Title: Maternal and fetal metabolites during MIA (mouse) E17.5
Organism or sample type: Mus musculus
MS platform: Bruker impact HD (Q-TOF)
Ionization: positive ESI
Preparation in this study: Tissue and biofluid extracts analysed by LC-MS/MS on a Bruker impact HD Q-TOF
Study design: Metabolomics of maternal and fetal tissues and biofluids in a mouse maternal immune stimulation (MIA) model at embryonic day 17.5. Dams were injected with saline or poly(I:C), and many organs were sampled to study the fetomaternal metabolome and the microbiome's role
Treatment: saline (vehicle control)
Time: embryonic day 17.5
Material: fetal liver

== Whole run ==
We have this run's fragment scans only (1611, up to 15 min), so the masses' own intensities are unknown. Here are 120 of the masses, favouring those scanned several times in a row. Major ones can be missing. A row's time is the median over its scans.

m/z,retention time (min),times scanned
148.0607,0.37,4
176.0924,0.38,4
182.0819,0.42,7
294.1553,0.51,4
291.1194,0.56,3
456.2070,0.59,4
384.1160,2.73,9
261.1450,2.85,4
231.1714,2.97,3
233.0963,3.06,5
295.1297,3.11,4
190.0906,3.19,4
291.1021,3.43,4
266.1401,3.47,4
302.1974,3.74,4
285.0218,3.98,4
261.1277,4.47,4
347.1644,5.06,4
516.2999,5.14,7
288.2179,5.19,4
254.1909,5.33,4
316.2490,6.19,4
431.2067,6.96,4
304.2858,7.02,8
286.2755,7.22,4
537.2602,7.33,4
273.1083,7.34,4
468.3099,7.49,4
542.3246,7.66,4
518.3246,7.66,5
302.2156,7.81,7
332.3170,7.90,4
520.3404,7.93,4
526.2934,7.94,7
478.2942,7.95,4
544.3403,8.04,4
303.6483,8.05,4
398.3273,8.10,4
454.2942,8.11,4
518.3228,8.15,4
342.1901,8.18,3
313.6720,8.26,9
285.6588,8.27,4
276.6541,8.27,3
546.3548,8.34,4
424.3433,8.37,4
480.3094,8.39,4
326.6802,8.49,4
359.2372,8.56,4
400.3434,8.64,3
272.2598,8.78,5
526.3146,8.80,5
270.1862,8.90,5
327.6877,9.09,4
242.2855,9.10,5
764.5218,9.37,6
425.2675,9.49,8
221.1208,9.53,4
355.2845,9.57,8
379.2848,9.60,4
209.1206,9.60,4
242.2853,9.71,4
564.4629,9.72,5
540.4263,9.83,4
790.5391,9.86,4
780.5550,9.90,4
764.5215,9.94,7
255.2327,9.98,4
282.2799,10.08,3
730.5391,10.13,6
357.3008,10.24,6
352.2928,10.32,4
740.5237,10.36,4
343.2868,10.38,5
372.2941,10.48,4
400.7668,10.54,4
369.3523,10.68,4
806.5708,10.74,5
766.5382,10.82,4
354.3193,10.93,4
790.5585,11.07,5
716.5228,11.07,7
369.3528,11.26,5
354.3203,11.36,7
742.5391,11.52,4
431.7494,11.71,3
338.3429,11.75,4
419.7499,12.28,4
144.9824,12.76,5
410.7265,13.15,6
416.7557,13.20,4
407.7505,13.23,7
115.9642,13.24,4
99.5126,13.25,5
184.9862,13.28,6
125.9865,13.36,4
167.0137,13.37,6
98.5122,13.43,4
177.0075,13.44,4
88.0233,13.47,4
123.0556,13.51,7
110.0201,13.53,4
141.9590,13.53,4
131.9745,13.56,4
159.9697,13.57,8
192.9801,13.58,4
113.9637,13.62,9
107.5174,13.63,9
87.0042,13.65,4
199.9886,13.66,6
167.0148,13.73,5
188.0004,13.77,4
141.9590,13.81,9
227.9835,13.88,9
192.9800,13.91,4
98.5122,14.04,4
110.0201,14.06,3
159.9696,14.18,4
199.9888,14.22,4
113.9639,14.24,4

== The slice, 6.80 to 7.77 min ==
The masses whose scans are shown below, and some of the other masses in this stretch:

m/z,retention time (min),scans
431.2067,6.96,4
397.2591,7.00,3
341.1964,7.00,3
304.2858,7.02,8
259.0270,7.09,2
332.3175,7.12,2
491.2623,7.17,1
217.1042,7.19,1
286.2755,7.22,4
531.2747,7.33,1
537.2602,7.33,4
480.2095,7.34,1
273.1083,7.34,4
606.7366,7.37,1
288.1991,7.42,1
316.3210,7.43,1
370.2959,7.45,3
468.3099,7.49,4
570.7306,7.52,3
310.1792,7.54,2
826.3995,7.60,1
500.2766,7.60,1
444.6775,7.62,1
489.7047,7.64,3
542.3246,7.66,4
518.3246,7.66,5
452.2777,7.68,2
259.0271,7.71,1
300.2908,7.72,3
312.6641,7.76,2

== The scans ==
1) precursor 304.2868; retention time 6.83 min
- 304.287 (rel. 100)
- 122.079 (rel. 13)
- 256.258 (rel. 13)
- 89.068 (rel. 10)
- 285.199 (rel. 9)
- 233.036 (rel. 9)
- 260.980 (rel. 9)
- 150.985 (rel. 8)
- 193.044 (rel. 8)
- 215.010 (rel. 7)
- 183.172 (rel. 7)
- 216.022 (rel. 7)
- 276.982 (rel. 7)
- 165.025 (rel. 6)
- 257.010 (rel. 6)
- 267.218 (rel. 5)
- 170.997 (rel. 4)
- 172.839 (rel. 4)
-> Best ion formula, uncertain: C17H38NO3+. This scan alone may not settle the call.

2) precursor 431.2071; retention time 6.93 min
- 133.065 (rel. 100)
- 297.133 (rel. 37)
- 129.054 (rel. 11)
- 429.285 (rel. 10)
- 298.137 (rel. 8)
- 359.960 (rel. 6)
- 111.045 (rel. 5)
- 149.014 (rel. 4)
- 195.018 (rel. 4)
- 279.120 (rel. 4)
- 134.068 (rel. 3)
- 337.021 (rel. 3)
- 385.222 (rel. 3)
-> Composition C24H31O7+; not identified further. This scan alone may not settle the call. Estimated probability 0.90.
Peak formulas, by exact mass:
- 111.045: C6H7O2+
- 129.054: C6H9O3+
- 133.065: C9H9O+
- 297.133: C15H21O6+

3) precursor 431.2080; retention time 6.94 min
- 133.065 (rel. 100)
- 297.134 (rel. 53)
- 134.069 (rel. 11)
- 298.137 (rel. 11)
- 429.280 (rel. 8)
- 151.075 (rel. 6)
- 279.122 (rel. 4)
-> Best ion formula, uncertain: C24H31O7+. Estimated probability 0.67.
Peak formulas, by exact mass:
- 133.065: C9H9O+
- 151.075: C9H11O2+
- 297.134: C15H21O6+

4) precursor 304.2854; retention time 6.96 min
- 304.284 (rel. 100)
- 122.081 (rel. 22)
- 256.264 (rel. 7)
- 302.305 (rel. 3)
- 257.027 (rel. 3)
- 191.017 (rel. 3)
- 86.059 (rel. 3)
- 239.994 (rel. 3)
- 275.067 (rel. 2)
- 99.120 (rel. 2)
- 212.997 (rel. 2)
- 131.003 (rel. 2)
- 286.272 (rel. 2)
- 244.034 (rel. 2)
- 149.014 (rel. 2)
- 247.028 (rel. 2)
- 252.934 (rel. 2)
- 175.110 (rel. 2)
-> Best ion formula, uncertain: C17H38NO3+. Estimated probability 0.82.
Peak formulas, by exact mass:
- 86.059: C4H8NO+
- 122.081: C4H12NO3+
- 256.264: C16H34NO+
- 286.272: C17H36NO2+
- 304.284: C17H38NO3+ (precursor)

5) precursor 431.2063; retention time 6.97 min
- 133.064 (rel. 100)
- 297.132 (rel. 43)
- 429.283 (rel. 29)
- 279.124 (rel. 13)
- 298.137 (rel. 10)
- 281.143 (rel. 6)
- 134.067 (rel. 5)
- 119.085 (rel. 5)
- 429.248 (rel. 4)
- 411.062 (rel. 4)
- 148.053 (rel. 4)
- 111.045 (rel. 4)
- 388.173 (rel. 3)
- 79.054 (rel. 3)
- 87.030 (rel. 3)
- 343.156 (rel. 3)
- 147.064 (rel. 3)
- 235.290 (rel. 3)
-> Best ion formula, uncertain: C24H31O7+. Estimated probability 0.67.
Peak formulas, by exact mass:
- 119.085: C9H11+
- 133.064: C9H9O+
- 279.124: C15H19O5+
- 297.132: C15H21O6+

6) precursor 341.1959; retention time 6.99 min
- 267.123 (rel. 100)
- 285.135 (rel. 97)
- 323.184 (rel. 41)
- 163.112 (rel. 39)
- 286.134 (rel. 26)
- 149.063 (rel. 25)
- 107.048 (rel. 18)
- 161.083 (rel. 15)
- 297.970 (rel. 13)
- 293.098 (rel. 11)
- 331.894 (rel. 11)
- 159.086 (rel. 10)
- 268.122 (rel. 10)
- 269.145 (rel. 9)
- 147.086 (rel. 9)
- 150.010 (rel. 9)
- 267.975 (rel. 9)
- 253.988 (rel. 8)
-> Precursor loses H2O to 323.184, C4H8 to 285.135. Ranked ion formulas (unconfirmed): C18H29O6+ 0.87. The first would be C18H28O6 as [M+H]+. Assuming C18H29O6+: fragments: 323.184 C18H27O5+, 285.135 C14H21O6+, 267.123 C14H19O5+, 163.112 C11H15O+, 107.048 C7H7O+. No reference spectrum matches.

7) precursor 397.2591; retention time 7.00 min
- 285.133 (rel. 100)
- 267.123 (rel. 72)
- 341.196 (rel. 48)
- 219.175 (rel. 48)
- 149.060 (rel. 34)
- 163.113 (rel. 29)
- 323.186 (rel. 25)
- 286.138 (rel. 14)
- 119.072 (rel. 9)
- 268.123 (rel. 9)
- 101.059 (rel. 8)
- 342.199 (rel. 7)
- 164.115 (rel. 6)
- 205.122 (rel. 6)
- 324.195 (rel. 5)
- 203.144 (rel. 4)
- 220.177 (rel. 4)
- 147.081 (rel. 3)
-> [M+H]+ of C22H36O6; a weak lead is CC(C)(C)c1cc(CCC(=O)OCC(CO)(CO)CO)cc(C(C)(C)C)c1O or something close to it. Estimated probability 0.53. Likely class: Fatty Acyls.
Peak formulas, by exact mass:
- 101.059: C5H9O2+
- 149.060: C9H9O2+
- 163.113: C11H15O+
- 203.144: C14H19O+
- 205.122: C13H17O2+
- 219.175: C15H23O+
- 267.123: C14H19O5+
- 285.133: C14H21O6+
- 323.186: C18H27O5+
- 341.196: C18H29O6+
Chance of each structure for C22H36O6 [M+H]+:
- CC(C)(C)c1cc(CCC(=O)OCC(CO)(CO)CO)cc(C(C)(C)C)c1O, p=0.45
- something else, p=0.55

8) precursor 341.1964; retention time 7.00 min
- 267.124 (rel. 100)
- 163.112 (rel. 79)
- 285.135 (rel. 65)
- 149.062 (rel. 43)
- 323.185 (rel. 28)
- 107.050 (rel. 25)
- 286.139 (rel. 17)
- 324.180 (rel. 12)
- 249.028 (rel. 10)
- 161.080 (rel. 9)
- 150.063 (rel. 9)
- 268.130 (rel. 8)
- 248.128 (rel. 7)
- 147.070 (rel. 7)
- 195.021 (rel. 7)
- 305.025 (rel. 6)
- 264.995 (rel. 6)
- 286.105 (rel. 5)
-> Ion C18H29O6+, likely [M+H]+ of C18H28O6; structure open. Estimated probability 0.96.
Peak formulas, by exact mass:
- 107.050: C7H7O+
- 161.080: C7H13O4+
- 163.112: C11H15O+
- 267.124: C14H19O5+
- 285.135: C14H21O6+
- 323.185: C18H27O5+
Chance of each structure for C18H28O6 [M+H]+:
- CC(C)(C)c1cc(CCC(=O)OCC(CO)(CO)CO)ccc1O (in silico), p=0.21
- something else, p=0.79

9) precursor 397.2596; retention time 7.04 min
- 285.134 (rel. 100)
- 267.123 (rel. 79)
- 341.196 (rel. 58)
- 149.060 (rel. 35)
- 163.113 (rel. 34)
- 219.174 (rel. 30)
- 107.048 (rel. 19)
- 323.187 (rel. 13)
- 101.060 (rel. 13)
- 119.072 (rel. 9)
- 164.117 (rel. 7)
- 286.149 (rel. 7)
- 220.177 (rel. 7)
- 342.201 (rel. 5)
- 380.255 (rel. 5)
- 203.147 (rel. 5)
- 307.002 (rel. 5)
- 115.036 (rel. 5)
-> [M+H]+ of C22H36O6; a weak lead is CC(C)(C)c1cc(CCC(=O)OCC(CO)(CO)CO)cc(C(C)(C)C)c1O or something close to it. Estimated probability 0.52. Likely class: Fatty Acyls.
Peak formulas, by exact mass:
- 101.060: C5H9O2+
- 107.048: C7H7O+
- 149.060: C9H9O2+
- 219.174: C15H23O+
- 267.123: C14H19O5+
- 285.134: C14H21O6+
- 323.187: C18H27O5+
- 341.196: C18H29O6+
Chance of each structure for C22H36O6 [M+H]+:
- CC(C)(C)c1cc(CCC(=O)OCC(CO)(CO)CO)cc(C(C)(C)C)c1O, p=0.44
- something else, p=0.56

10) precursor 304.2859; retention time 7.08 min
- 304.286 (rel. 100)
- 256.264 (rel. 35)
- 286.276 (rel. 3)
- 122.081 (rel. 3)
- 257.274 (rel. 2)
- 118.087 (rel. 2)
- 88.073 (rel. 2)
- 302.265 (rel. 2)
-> [M+H]+ of C17H37NO3; a weak lead is N,N-bis(2-hydroxyethyl)tridecan-1-amine oxide, CCCCCCCCCCCCC[N+]([O-])(CCO)CCO or something close to it. Estimated probability 0.52. Likely class: Organonitrogen compounds.
Peak formulas, by exact mass:
- 118.087: C5H12NO2+
- 122.081: C4H12NO3+
- 256.264: C16H34NO+
- 286.276: C17H36NO2+
- 304.286: C17H38NO3+ (precursor)
Chance of each structure for C17H37NO3 [M+H]+:
- N,N-bis(2-hydroxyethyl)tridecan-1-amine oxide, CCCCCCCCCCCCC[N+]([O-])(CCO)CCO, p=0.38
- something else, p=0.62

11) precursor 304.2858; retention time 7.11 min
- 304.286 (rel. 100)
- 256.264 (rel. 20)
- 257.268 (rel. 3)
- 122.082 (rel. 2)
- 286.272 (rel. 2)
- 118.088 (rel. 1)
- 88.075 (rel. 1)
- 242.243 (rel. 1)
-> [M+H]+ of C17H37NO3; a weak lead is N,N-bis(2-hydroxyethyl)tridecan-1-amine oxide, CCCCCCCCCCCCC[N+]([O-])(CCO)CCO or something close to it. Estimated probability 0.52. Likely class: Organonitrogen compounds.
Peak formulas, by exact mass:
- 88.075: C4H10NO+
- 122.082: C4H12NO3+
- 256.264: C16H34NO+
- 286.272: C17H36NO2+
- 304.286: C17H38NO3+ (precursor)
Chance of each structure for C17H37NO3 [M+H]+:
- N,N-bis(2-hydroxyethyl)tridecan-1-amine oxide, CCCCCCCCCCCCC[N+]([O-])(CCO)CCO, p=0.40
- something else, p=0.60

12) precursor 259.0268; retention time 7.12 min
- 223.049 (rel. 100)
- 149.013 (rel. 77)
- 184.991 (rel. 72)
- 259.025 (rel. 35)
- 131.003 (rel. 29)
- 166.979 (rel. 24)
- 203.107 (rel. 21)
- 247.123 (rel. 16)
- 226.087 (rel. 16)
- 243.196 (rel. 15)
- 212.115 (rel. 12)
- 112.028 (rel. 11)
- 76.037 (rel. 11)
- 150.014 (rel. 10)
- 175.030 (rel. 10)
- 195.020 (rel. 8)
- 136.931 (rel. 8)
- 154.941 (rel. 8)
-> Reads as metal adduct ion. Estimated probability 0.63.

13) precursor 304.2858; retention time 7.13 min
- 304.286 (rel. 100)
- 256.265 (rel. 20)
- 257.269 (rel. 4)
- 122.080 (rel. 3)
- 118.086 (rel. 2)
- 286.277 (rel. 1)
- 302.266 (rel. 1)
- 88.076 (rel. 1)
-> [M+H]+ of C17H37NO3; a weak lead is N,N-bis(2-hydroxyethyl)tridecan-1-amine oxide, CCCCCCCCCCCCC[N+]([O-])(CCO)CCO or something close to it. Estimated probability 0.52. Likely class: Organonitrogen compounds.
Peak formulas, by exact mass:
- 118.086: C5H12NO2+
- 122.080: C4H12NO3+
- 256.265: C16H34NO+
- 304.286: C17H38NO3+ (precursor)
Chance of each structure for C17H37NO3 [M+H]+:
- N,N-bis(2-hydroxyethyl)tridecan-1-amine oxide, CCCCCCCCCCCCC[N+]([O-])(CCO)CCO, p=0.40
- something else, p=0.60

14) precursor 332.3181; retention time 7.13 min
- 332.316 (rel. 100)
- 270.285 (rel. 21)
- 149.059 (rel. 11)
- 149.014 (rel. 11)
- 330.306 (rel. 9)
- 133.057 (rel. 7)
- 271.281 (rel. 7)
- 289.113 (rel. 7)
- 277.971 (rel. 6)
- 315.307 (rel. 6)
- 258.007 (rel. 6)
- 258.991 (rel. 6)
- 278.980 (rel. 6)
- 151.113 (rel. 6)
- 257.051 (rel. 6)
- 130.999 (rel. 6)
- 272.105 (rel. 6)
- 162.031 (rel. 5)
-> Best ion formula, uncertain: C19H42NO3+. This scan alone may not settle the call.

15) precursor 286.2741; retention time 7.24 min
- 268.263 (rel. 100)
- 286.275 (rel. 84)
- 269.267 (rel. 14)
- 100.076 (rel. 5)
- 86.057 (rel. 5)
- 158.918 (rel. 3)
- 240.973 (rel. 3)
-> Ion C17H36NO2+, likely [M+H]+ of C17H35NO2; structure open. This scan alone may not settle the call. Estimated probability 0.81.
Peak formulas, by exact mass:
- 100.076: C5H10NO+
- 268.263: C17H34NO+
- 286.275: C17H36NO2+ (precursor)

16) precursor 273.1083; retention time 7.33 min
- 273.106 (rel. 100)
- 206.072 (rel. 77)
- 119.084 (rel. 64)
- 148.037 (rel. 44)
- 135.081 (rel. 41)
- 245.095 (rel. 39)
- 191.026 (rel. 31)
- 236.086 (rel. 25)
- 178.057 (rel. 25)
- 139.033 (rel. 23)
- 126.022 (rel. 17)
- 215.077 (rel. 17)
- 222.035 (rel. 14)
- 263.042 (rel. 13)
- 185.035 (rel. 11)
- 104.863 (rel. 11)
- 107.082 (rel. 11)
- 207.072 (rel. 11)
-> Small ions: 135.081 C9H11O+. Formula: undetermined. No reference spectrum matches.

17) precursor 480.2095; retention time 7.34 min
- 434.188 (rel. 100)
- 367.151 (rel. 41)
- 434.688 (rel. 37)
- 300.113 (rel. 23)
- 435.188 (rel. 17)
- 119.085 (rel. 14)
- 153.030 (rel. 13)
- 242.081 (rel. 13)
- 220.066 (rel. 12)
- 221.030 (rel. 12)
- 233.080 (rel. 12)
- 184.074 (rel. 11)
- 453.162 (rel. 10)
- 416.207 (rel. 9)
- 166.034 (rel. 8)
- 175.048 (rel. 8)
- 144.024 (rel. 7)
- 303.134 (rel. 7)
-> Precursor loses CH3NO to 435.188. Small ions: 119.085 C9H11+. Formula: undetermined. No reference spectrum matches.

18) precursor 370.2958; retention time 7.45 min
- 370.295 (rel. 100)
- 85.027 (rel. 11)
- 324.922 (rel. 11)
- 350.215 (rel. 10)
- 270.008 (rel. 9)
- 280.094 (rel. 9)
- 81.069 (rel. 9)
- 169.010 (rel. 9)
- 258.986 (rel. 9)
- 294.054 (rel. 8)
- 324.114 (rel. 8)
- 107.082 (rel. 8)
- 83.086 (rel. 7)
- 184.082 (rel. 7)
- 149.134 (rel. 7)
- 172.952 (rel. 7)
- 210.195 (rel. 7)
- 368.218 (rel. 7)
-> Best ion formula, uncertain: C21H40NO4+.

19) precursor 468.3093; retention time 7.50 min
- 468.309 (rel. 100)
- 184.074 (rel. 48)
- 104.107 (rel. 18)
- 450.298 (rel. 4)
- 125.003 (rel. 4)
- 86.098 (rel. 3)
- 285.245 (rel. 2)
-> Level 3: LPC 14:0 | C22H46NO7P | [M+H]+.
Peak formulas, by exact mass:
- 86.098: C5H12N+
- 104.107: C5H14NO+
- 184.074: C5H15NO4P+
- 450.298: C22H45NO6P+
- 468.309: C22H47NO7P+ (precursor)

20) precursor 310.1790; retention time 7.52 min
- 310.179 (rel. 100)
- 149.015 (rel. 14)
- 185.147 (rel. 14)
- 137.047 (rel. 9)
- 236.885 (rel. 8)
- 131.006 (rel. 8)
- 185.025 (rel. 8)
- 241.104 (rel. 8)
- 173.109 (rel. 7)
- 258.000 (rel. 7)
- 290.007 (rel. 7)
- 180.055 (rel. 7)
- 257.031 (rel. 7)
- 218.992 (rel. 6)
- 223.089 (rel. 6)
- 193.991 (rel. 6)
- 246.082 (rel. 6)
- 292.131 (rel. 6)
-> Best ion formula, uncertain: C18H25NNaO2+. This ion alone may not settle the call.

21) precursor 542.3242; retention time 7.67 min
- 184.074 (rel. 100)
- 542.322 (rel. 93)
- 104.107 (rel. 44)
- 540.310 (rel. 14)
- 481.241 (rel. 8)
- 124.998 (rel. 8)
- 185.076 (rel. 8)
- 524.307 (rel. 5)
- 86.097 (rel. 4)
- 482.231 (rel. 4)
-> Fragments are those of a lysophosphatidylcholine. Mass fits LPC 20:5, C28H48NO7P, as [M+H]+.
Peak formulas, by exact mass:
- 86.097: C5H12N+
- 104.107: C5H14NO+
- 542.322: C28H49NO7P+ (precursor)

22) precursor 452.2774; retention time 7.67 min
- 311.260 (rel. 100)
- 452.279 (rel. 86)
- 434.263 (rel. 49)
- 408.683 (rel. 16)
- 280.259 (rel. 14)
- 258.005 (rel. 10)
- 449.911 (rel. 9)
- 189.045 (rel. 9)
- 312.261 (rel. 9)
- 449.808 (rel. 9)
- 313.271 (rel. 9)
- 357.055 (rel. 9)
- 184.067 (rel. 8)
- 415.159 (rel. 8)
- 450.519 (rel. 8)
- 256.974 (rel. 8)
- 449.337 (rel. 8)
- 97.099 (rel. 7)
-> Composition C21H43NO7P+; not identified further. Estimated probability 0.99. Likely class: Glycerophospholipids.
Peak formulas, by exact mass:
- 311.260: C19H35O3+
- 434.263: C21H41NO6P+
- 452.279: C21H43NO7P+ (precursor)

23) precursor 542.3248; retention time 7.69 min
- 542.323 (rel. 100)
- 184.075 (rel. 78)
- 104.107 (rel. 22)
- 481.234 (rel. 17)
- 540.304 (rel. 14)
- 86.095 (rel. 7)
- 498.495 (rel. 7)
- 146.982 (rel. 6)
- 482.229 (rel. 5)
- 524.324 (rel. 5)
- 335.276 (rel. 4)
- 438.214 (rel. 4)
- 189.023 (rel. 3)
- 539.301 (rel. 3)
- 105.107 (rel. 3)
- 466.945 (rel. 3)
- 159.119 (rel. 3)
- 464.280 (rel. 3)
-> Tentatively the lipid LPC 20:5 (C28H48NO7P, [M+H]+). Estimated probability 0.60.
Peak formulas, by exact mass:
- 86.095: C5H12N+
- 104.107: C5H14NO+
- 542.323: C28H49NO7P+ (precursor)

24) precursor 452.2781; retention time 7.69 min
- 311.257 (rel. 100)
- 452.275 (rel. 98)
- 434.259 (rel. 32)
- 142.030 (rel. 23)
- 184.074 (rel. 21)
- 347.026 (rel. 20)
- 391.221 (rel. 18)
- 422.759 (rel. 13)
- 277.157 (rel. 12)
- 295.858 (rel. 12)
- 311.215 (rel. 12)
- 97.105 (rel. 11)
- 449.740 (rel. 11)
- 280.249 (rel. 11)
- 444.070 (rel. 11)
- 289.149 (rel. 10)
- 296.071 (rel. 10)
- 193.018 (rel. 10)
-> Best ion formula, uncertain: C21H43NO7P+. Estimated probability 0.75. Likely class: Glycerophospholipids.
Peak formulas, by exact mass:
- 184.074: C5H15NO4P+
- 277.157: C13H26O4P+
- 311.257: C19H35O3+
- 391.221: C19H36O6P+
- 452.275: C21H43NO7P+ (precursor)

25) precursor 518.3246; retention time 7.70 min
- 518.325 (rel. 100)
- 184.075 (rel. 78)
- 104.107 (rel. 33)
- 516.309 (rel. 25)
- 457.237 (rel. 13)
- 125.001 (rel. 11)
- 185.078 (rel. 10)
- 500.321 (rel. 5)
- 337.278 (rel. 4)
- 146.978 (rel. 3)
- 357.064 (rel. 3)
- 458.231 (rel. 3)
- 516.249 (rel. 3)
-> Ion C26H49NO7P+, likely [M+H]+ of C26H48NO7P; structure open. Estimated probability 0.94. Likely class: Glycerophospholipids.
Peak formulas, by exact mass:
- 104.107: C5H14NO+
- 518.325: C26H49NO7P+ (precursor)

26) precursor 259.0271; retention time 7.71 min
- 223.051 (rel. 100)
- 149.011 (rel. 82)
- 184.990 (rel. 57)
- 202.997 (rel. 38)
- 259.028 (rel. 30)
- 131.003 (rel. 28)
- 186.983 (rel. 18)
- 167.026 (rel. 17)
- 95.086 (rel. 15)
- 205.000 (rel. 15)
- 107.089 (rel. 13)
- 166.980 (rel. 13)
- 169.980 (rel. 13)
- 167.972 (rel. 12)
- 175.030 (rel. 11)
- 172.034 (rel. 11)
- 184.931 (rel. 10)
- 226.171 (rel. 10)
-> Reads as metal adduct ion. Estimated probability 0.63.

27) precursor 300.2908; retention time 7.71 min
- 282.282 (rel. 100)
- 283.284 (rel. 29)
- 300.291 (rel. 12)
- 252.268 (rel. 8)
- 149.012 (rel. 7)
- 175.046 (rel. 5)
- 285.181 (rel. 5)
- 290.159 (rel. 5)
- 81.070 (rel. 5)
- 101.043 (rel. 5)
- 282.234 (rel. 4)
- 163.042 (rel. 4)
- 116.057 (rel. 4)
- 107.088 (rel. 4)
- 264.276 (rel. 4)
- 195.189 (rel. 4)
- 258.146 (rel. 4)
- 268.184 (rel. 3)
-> Composition C18H38NO2+; not identified further.

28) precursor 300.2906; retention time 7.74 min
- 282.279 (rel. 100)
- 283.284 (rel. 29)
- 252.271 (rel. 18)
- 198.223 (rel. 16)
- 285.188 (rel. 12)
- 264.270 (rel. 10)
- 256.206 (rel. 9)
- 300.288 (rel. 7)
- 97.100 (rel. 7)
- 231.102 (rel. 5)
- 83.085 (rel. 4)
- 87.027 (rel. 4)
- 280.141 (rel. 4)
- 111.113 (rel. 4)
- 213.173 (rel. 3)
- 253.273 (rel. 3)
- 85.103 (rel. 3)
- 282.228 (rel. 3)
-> Ion C18H38NO2+, likely [M+H]+ of C18H37NO2; structure open. Estimated probability 0.90.
Peak formulas, by exact mass:
- 83.085: C6H11+
- 97.100: C7H13+
- 198.223: C13H28N+
- 264.270: C18H34N+
- 282.279: C18H36NO+
- 300.288: C18H38NO2+ (precursor)

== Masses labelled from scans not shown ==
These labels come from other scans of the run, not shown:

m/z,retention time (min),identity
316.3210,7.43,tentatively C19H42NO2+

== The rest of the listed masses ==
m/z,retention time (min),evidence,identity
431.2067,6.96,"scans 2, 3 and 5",probably C24H31O7+
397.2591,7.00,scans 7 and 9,"tentatively CC(C)(C)c1cc(CCC(=O)OCC(CO)(CO)CO)cc(C(C)(C)C)c1O or an isomer, C22H36O6 [M+H]+, usually a lab contaminant"
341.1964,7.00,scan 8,probably C18H28O6 [M+H]+
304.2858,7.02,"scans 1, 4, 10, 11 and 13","tentatively N,N-bis(2-hydroxyethyl)tridecan-1-amine oxide or an isomer, C17H37NO3 [M+H]+, usually a lab contaminant"
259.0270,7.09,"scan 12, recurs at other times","probably a metal adduct ion (perhaps background, or a peak's tail)"
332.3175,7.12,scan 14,tentatively C19H42NO3+
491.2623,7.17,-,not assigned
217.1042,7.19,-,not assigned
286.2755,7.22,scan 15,probably C17H35NO2 [M+H]+
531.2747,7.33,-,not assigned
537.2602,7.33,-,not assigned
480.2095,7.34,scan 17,not assigned
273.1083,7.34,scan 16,not assigned
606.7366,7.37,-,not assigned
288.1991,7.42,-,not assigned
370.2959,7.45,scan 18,tentatively C21H40NO4+
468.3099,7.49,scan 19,"LPC 14:0, C22H46NO7P [M+H]+"
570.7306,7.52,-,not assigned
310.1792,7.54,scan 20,tentatively C18H25NNaO2+
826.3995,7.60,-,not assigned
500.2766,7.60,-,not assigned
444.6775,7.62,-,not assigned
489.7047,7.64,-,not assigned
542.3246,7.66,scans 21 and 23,"LPC 20:5, C28H48NO7P [M+H]+"
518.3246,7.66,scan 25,probably C26H48NO7P [M+H]+
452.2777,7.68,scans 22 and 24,C21H43NO7P+
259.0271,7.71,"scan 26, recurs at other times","probably a metal adduct ion (perhaps background, or a peak's tail)"
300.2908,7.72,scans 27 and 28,probably C18H37NO2 [M+H]+
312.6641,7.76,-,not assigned